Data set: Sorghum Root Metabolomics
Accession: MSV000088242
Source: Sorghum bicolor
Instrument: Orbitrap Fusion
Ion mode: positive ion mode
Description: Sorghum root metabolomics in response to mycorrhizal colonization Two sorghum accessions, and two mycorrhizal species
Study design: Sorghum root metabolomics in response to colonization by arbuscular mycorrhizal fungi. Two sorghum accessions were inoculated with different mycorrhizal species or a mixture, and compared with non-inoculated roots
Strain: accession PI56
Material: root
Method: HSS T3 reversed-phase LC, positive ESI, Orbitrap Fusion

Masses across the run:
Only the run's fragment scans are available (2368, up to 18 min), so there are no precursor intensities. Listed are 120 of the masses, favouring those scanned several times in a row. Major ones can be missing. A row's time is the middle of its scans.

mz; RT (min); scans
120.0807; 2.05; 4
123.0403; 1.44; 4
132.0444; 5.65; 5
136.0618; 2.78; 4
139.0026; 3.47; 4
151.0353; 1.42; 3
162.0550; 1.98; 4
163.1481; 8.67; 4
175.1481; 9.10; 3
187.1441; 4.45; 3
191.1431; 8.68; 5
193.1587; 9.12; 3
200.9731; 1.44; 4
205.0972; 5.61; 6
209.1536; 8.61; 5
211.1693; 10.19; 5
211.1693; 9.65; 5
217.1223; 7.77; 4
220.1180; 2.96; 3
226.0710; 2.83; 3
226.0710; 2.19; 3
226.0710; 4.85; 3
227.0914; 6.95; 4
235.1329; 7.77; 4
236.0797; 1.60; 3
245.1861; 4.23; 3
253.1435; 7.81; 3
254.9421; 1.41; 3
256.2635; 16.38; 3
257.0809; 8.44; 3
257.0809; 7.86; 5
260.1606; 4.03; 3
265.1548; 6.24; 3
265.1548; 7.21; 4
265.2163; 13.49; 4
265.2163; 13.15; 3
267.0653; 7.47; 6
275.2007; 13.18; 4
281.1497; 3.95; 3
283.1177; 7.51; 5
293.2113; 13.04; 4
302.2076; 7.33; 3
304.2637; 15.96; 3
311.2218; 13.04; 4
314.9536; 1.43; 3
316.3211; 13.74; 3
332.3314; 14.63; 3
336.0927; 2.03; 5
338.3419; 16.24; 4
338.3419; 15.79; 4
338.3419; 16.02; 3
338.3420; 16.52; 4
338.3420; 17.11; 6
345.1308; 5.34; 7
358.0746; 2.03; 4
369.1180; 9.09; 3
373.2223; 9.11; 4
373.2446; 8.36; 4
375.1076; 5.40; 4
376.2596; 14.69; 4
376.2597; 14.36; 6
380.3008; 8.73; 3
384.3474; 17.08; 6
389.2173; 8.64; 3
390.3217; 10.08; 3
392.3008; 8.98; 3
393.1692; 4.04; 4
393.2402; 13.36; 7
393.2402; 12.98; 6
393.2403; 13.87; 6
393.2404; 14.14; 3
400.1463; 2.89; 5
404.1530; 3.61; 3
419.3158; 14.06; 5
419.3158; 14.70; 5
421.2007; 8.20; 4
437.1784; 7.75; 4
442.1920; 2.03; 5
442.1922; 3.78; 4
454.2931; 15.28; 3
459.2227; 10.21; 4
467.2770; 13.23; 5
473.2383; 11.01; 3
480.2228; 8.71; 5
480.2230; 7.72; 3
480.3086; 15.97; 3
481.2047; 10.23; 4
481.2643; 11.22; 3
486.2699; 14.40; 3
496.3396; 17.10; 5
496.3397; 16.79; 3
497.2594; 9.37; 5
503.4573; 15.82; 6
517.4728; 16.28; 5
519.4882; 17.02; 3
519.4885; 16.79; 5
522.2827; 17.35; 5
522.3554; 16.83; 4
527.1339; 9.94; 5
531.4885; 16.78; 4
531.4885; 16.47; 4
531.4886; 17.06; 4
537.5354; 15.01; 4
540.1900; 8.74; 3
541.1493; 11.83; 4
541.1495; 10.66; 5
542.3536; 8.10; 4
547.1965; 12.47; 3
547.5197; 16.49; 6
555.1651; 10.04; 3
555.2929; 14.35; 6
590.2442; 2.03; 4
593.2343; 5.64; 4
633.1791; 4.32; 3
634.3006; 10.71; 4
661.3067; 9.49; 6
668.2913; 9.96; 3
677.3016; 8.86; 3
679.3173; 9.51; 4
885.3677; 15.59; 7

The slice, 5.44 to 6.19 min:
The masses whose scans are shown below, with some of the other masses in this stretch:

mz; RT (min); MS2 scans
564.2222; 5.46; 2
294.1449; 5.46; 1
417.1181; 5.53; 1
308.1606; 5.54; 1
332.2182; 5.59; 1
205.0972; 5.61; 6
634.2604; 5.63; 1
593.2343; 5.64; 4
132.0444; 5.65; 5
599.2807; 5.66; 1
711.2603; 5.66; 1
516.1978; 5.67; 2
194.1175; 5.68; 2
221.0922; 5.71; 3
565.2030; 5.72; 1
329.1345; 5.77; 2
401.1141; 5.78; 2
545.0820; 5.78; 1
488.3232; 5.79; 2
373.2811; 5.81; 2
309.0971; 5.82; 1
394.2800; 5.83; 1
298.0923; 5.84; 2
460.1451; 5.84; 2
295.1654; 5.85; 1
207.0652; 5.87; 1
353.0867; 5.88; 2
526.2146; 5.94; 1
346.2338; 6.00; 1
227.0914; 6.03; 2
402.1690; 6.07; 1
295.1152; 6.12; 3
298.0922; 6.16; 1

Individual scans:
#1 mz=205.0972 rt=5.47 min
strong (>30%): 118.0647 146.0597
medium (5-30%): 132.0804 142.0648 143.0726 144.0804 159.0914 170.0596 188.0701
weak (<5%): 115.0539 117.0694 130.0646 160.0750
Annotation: Tryptophan, C11H12N2O2, [M+H]+, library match (level 2). SMILES c1ccc2c(CC(N)C(=O)O)c[nH]c2c1.
Peak assignments:
  115.0539 = C9H7+ (C2H6N2O2 lost)
  117.0694 = C9H9+ (C2H4N2O2 lost)
  118.0647 = C8H8N+ (piece *c1c[nH]c2ccccc12)
  130.0646 = C9H8N+ indolylmethyl (quinolinium)
  132.0804 = C9H10N+ (piece *Cc1c[nH]c2ccccc12)
  142.0648 = C10H8N+ (CH5NO2 lost)
  143.0726 = C10H9N+•
  144.0804 = C10H10N+ (CH3NO2 lost)
  146.0597 = C9H8NO+ (C2H5NO lost)
  159.0914 = C10H11N2+ tryptophan immonium
  160.0750 = C10H10NO+ (CH3NO lost)
  170.0596 = C11H8NO+ (H2O + NH3 lost)
  188.0701 = C11H10NO2+ (NH3 lost)

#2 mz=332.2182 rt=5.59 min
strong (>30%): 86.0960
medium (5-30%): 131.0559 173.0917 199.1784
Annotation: [M+H]+ of C15H29N3O5; a weak lead is Marimastat, CNC(=O)C(NC(=O)C(CC(C)C)C(O)C(=O)NO)C(C)(C)C or something close to it.
Possible structures for C15H29N3O5 [M+H]+ (probability):
  Marimastat, CNC(=O)C(NC(=O)C(CC(C)C)C(O)C(=O)NO)C(C)(C)C (0.41)
  Ile-Leu-Ser, CCC(C)C(N)C(=O)NC(CC(C)C)C(=O)NC(CO)C(=O)O (0.08)
  Ile-Ile-Ser, CCC(C)C(N)C(=O)NC(C(=O)NC(CO)C(=O)O)C(C)CC (0.07)
  Leu-Leu-Ser, CC(C)CC(N)C(=O)NC(CC(C)C)C(=O)NC(CO)C(=O)O (0.07)
  Ile-Ser-Ile, CCC(C)C(N)C(=O)NC(CO)C(=O)NC(C(=O)O)C(C)CC (0.06)
  something else (0.31)
Peak assignments:
  86.0960 = C5H12N+
  173.0917 = C7H13N2O3+ (C8H17NO2 lost)

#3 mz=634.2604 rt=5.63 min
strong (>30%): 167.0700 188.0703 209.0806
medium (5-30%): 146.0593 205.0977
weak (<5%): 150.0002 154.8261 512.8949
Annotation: Ranked ion formulas (unconfirmed): C26H46NNaO13P+ 0.29. Fragments with one fitting formula: 167.0700 C9H11O3+, 146.0593 C9H8NO+.

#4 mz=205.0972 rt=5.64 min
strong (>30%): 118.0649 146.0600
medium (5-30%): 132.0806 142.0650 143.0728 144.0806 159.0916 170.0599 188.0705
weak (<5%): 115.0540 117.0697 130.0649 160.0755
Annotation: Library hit: Tryptophan; C11H12N2O2; [M+H]+; [nH]1cc(CC(N)C(=O)O)c2ccccc12.
Peak assignments:
  115.0540 = C9H7+ (C2H6N2O2 lost)
  117.0697 = C9H9+ (C2H4N2O2 lost)
  118.0649 = C8H8N+ (piece *c1c[nH]c2ccccc12)
  130.0649 = C9H8N+ indolylmethyl (quinolinium)
  132.0806 = C9H10N+ (piece *Cc1c[nH]c2ccccc12)
  142.0650 = C10H8N+ (CH5NO2 lost)
  143.0728 = C10H9N+•
  144.0806 = C10H10N+ (CH3NO2 lost)
  146.0600 = C9H8NO+ (C2H5NO lost)
  159.0916 = C10H11N2+ tryptophan immonium
  160.0755 = C10H10NO+ (CH3NO lost)
  170.0599 = C11H8NO+ (H2O + NH3 lost)
  188.0705 = C11H10NO2+ (NH3 lost)

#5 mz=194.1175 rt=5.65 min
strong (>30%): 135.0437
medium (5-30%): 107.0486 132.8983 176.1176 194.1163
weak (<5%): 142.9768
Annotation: Composition C11H16NO2+; not identified further.
Peak assignments:
  107.0486 = C7H7O+ (C4H9NO lost)
  135.0437 = C8H7O2+ (C3H9N lost)
  194.1163 = C11H16NO2+ precursor

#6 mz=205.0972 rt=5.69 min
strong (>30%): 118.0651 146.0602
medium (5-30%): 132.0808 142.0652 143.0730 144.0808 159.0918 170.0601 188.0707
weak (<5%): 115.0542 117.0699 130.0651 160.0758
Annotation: Putatively Tryptophan (C11H12N2O2, [M+H]+): NC(Cc1c[nH]c2ccccc12)C(=O)O.
Peak assignments:
  115.0542 = C9H7+ (C2H6N2O2 lost)
  117.0699 = C9H9+ (C2H4N2O2 lost)
  118.0651 = C8H8N+ (piece *c1c[nH]c2ccccc12)
  130.0651 = C9H8N+ indolylmethyl (quinolinium)
  132.0808 = C9H10N+ (piece *Cc1c[nH]c2ccccc12)
  142.0652 = C10H8N+ (CH5NO2 lost)
  143.0730 = C10H9N+•
  144.0808 = C10H10N+ (CH3NO2 lost)
  146.0602 = C9H8NO+ (C2H5NO lost)
  159.0918 = C10H11N2+ tryptophan immonium
  160.0758 = C10H10NO+ (CH3NO lost)
  170.0601 = C11H8NO+ (H2O + NH3 lost)
  188.0707 = C11H10NO2+ (NH3 lost)

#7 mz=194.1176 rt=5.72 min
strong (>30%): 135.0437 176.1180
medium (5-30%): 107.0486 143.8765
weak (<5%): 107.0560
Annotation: Composition C11H16NO2+; not identified further.
Peak assignments:
  107.0486 = C7H7O+ (C4H9NO lost)
  135.0437 = C8H7O2+ (C3H9N lost)

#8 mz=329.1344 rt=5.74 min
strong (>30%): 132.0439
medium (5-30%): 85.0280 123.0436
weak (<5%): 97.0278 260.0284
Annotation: C14H21N2O7+; most likely C14H17NO7 as [M+NH4]+. No structure assigned.
Possible structures for C14H17NO7 [M+NH4]+ (probability):
  Dhurrin, N#CC(OC1OC(CO)C(O)C(O)C1O)c1ccc(O)cc1 (0.57)
  something else (0.43)
Peak assignments:
  85.0280 = C4H5O2+
  97.0278 = C5H5O2+
  123.0436 = C7H7O2+
  132.0439 = C8H6NO+ (C6H15NO6 lost)

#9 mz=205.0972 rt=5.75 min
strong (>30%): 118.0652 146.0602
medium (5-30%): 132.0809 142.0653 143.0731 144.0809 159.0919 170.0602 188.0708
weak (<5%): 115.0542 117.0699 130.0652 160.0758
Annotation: C11H12N2O2, seen as [M+H]+. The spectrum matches Tryptophan, NC(Cc1c[nH]c2ccccc12)C(=O)O (MSI level 2).
Peak assignments:
  115.0542 = C9H7+ (C2H6N2O2 lost)
  117.0699 = C9H9+ (C2H4N2O2 lost)
  118.0652 = C8H8N+ (piece *c1c[nH]c2ccccc12)
  130.0652 = C9H8N+ indolylmethyl (quinolinium)
  132.0809 = C9H10N+ (piece *Cc1c[nH]c2ccccc12)
  142.0653 = C10H8N+ (CH5NO2 lost)
  144.0809 = C10H10N+ (CH3NO2 lost)
  146.0602 = C9H8NO+ (C2H5NO lost)
  159.0919 = C10H11N2+ tryptophan immonium
  160.0758 = C10H10NO+ (CH3NO lost)
  170.0602 = C11H8NO+ (H2O + NH3 lost)
  188.0708 = C11H10NO2+ (NH3 lost)

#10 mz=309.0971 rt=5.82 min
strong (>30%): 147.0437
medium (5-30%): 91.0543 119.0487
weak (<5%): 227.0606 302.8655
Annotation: Composition C15H17O7+; not identified further. Likely class: Cinnamic acids and derivatives.
Peak assignments:
  91.0543 = C7H7+
  119.0487 = C8H7O+ (C7H10O6 lost)
  147.0437 = C9H7O2+ (C6H10O5 lost)

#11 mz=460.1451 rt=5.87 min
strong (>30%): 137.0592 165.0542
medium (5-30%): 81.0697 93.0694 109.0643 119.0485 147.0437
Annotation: Formula C19H22O12 ([M+NH4]+), rings plus double bonds: 9. No structure assigned.
Peak assignments:
  81.0697 = C6H9+
  93.0694 = C7H9+
  109.0643 = C7H9O+
  119.0485 = C8H7O+
  137.0592 = C8H9O2+
  147.0437 = C9H7O2+
  165.0542 = C9H9O3+

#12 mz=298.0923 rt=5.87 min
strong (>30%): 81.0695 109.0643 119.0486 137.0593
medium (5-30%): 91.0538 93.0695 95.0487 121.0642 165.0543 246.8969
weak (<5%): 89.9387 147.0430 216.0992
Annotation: Composition C13H16NO7+; not identified further.
Peak assignments:
  81.0695 = C6H9+
  91.0538 = C7H7+
  93.0695 = C7H9+
  95.0487 = C6H7O+
  109.0643 = C7H9O+ (C6H7NO6 lost)
  119.0486 = C8H7O+ (C5H9NO6 lost)
  121.0642 = C8H9O+ (C5H7NO6 lost)
  137.0593 = C8H9O2+ (C5H7NO5 lost)
  147.0430 = C9H7O2+ (C4H9NO5 lost)
  165.0543 = C9H9O3+ (C4H7NO4 lost)

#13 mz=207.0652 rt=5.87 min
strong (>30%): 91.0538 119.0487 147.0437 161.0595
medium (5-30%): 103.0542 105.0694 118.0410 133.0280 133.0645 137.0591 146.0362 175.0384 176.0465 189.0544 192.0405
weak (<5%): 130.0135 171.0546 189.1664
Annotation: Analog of 4-hydroxy-6-(4-hydroxyphenyl)hexa-3,5-dien-2-one (CC(=O)C=C(O)C=Cc1ccc(O)cc1); mass difference +1.9793, +O -CH2. Ion C11H11O4+, neutral C11H10O4. The link is tentative.
Peak assignments:
  91.0538 = C7H7+ (C4H4O4 lost)
  118.0410 = C8H6O+•
  119.0487 = C8H7O+ (C3H4O3 lost)
  133.0280 = C8H5O2+ (C3H6O2 lost)
  133.0645 = C9H9O+ (C2H2O3 lost)
  147.0437 = C9H7O2+ (C2H4O2 lost)
  161.0595 = C10H9O2+ (CH2O2 lost)
  189.0544 = C11H9O3+ (H2O lost)

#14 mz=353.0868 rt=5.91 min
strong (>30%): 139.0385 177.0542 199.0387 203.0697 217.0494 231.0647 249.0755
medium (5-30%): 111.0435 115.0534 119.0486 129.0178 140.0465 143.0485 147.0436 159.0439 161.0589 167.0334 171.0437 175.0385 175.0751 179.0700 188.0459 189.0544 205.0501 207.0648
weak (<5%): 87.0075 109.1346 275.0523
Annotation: C16H17O9+; most likely C16H16O9 as [M+H]+. No structure assigned.
Peak assignments:
  87.0075 = C3H3O3+
  111.0435 = C6H7O2+
  115.0534 = C9H7+
  119.0486 = C8H7O+
  129.0178 = C5H5O4+
  139.0385 = C7H7O3+
  143.0485 = C10H7O+
  147.0436 = C9H7O2+
  159.0439 = C10H7O2+ (C6H10O7 lost)
  161.0589 = C10H9O2+ (C6H8O7 lost)
  167.0334 = C8H7O4+ (C8H10O5 lost)
  171.0437 = C11H7O2+ (C5H10O7 lost)
  175.0385 = C10H7O3+ (C6H10O6 lost)
  175.0751 = C11H11O2+ (C5H6O7 lost)
  177.0542 = C10H9O3+ (C6H8O6 lost)
  179.0700 = C10H11O3+ (C6H6O6 lost)
  189.0544 = C11H9O3+ (C5H8O6 lost)
  199.0387 = C12H7O3+ (C4H10O6 lost)
  203.0697 = C12H11O3+ (C4H6O6 lost)
  207.0648 = C11H11O4+ (C5H6O5 lost)
  217.0494 = C12H9O4+ (C4H8O5 lost)
  231.0647 = C13H11O4+ (C3H6O5 lost)
  249.0755 = C13H13O5+ (C3H4O4 lost)

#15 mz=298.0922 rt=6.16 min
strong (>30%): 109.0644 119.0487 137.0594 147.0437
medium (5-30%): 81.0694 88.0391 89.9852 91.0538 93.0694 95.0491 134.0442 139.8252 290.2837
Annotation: Composition C13H16NO7+; not identified further.
Peak assignments:
  81.0694 = C6H9+
  88.0391 = C3H6NO2+
  91.0538 = C7H7+
  93.0694 = C7H9+
  95.0491 = C6H7O+
  109.0644 = C7H9O+ (C6H7NO6 lost)
  119.0487 = C8H7O+ (C5H9NO6 lost)
  134.0442 = C4H8NO4+ (C9H8O3 lost)
  137.0594 = C8H9O2+ (C5H7NO5 lost)
  147.0437 = C9H7O2+ (C4H9NO5 lost)

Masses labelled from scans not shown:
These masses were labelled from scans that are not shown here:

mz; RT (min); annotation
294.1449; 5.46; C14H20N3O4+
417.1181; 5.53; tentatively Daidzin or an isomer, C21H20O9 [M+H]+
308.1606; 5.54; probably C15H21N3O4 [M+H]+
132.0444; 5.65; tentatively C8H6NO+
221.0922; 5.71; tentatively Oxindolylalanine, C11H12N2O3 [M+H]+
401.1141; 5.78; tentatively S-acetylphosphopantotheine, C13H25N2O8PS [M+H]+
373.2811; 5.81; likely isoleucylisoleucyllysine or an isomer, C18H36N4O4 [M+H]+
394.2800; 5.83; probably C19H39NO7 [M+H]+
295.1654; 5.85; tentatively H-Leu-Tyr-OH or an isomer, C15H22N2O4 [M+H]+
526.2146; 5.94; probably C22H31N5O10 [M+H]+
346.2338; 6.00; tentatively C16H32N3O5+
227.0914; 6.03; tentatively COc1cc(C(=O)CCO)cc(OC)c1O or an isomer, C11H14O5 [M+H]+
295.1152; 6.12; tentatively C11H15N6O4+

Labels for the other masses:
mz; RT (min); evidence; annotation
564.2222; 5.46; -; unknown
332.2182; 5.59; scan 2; tentatively Marimastat or an isomer, C15H29N3O5 [M+H]+
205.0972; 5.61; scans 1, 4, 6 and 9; putatively Tryptophan, C11H12N2O2 [M+H]+
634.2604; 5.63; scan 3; unknown
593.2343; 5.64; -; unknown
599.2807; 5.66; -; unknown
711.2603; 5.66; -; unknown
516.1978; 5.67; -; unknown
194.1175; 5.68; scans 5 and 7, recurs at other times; C11H16NO2+ (perhaps background, or a peak's tail)
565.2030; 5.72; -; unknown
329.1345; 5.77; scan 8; probably C14H17NO7 [M+NH4]+
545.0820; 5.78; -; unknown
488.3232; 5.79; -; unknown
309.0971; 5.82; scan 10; C15H17O7+
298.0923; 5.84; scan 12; C13H16NO7+
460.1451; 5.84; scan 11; probably C19H22O12 [M+NH4]+
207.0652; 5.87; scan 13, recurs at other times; C11H11O4+ (perhaps background, or a peak's tail)
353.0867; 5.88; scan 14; probably C16H16O9 [M+H]+
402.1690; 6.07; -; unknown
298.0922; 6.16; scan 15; C13H16NO7+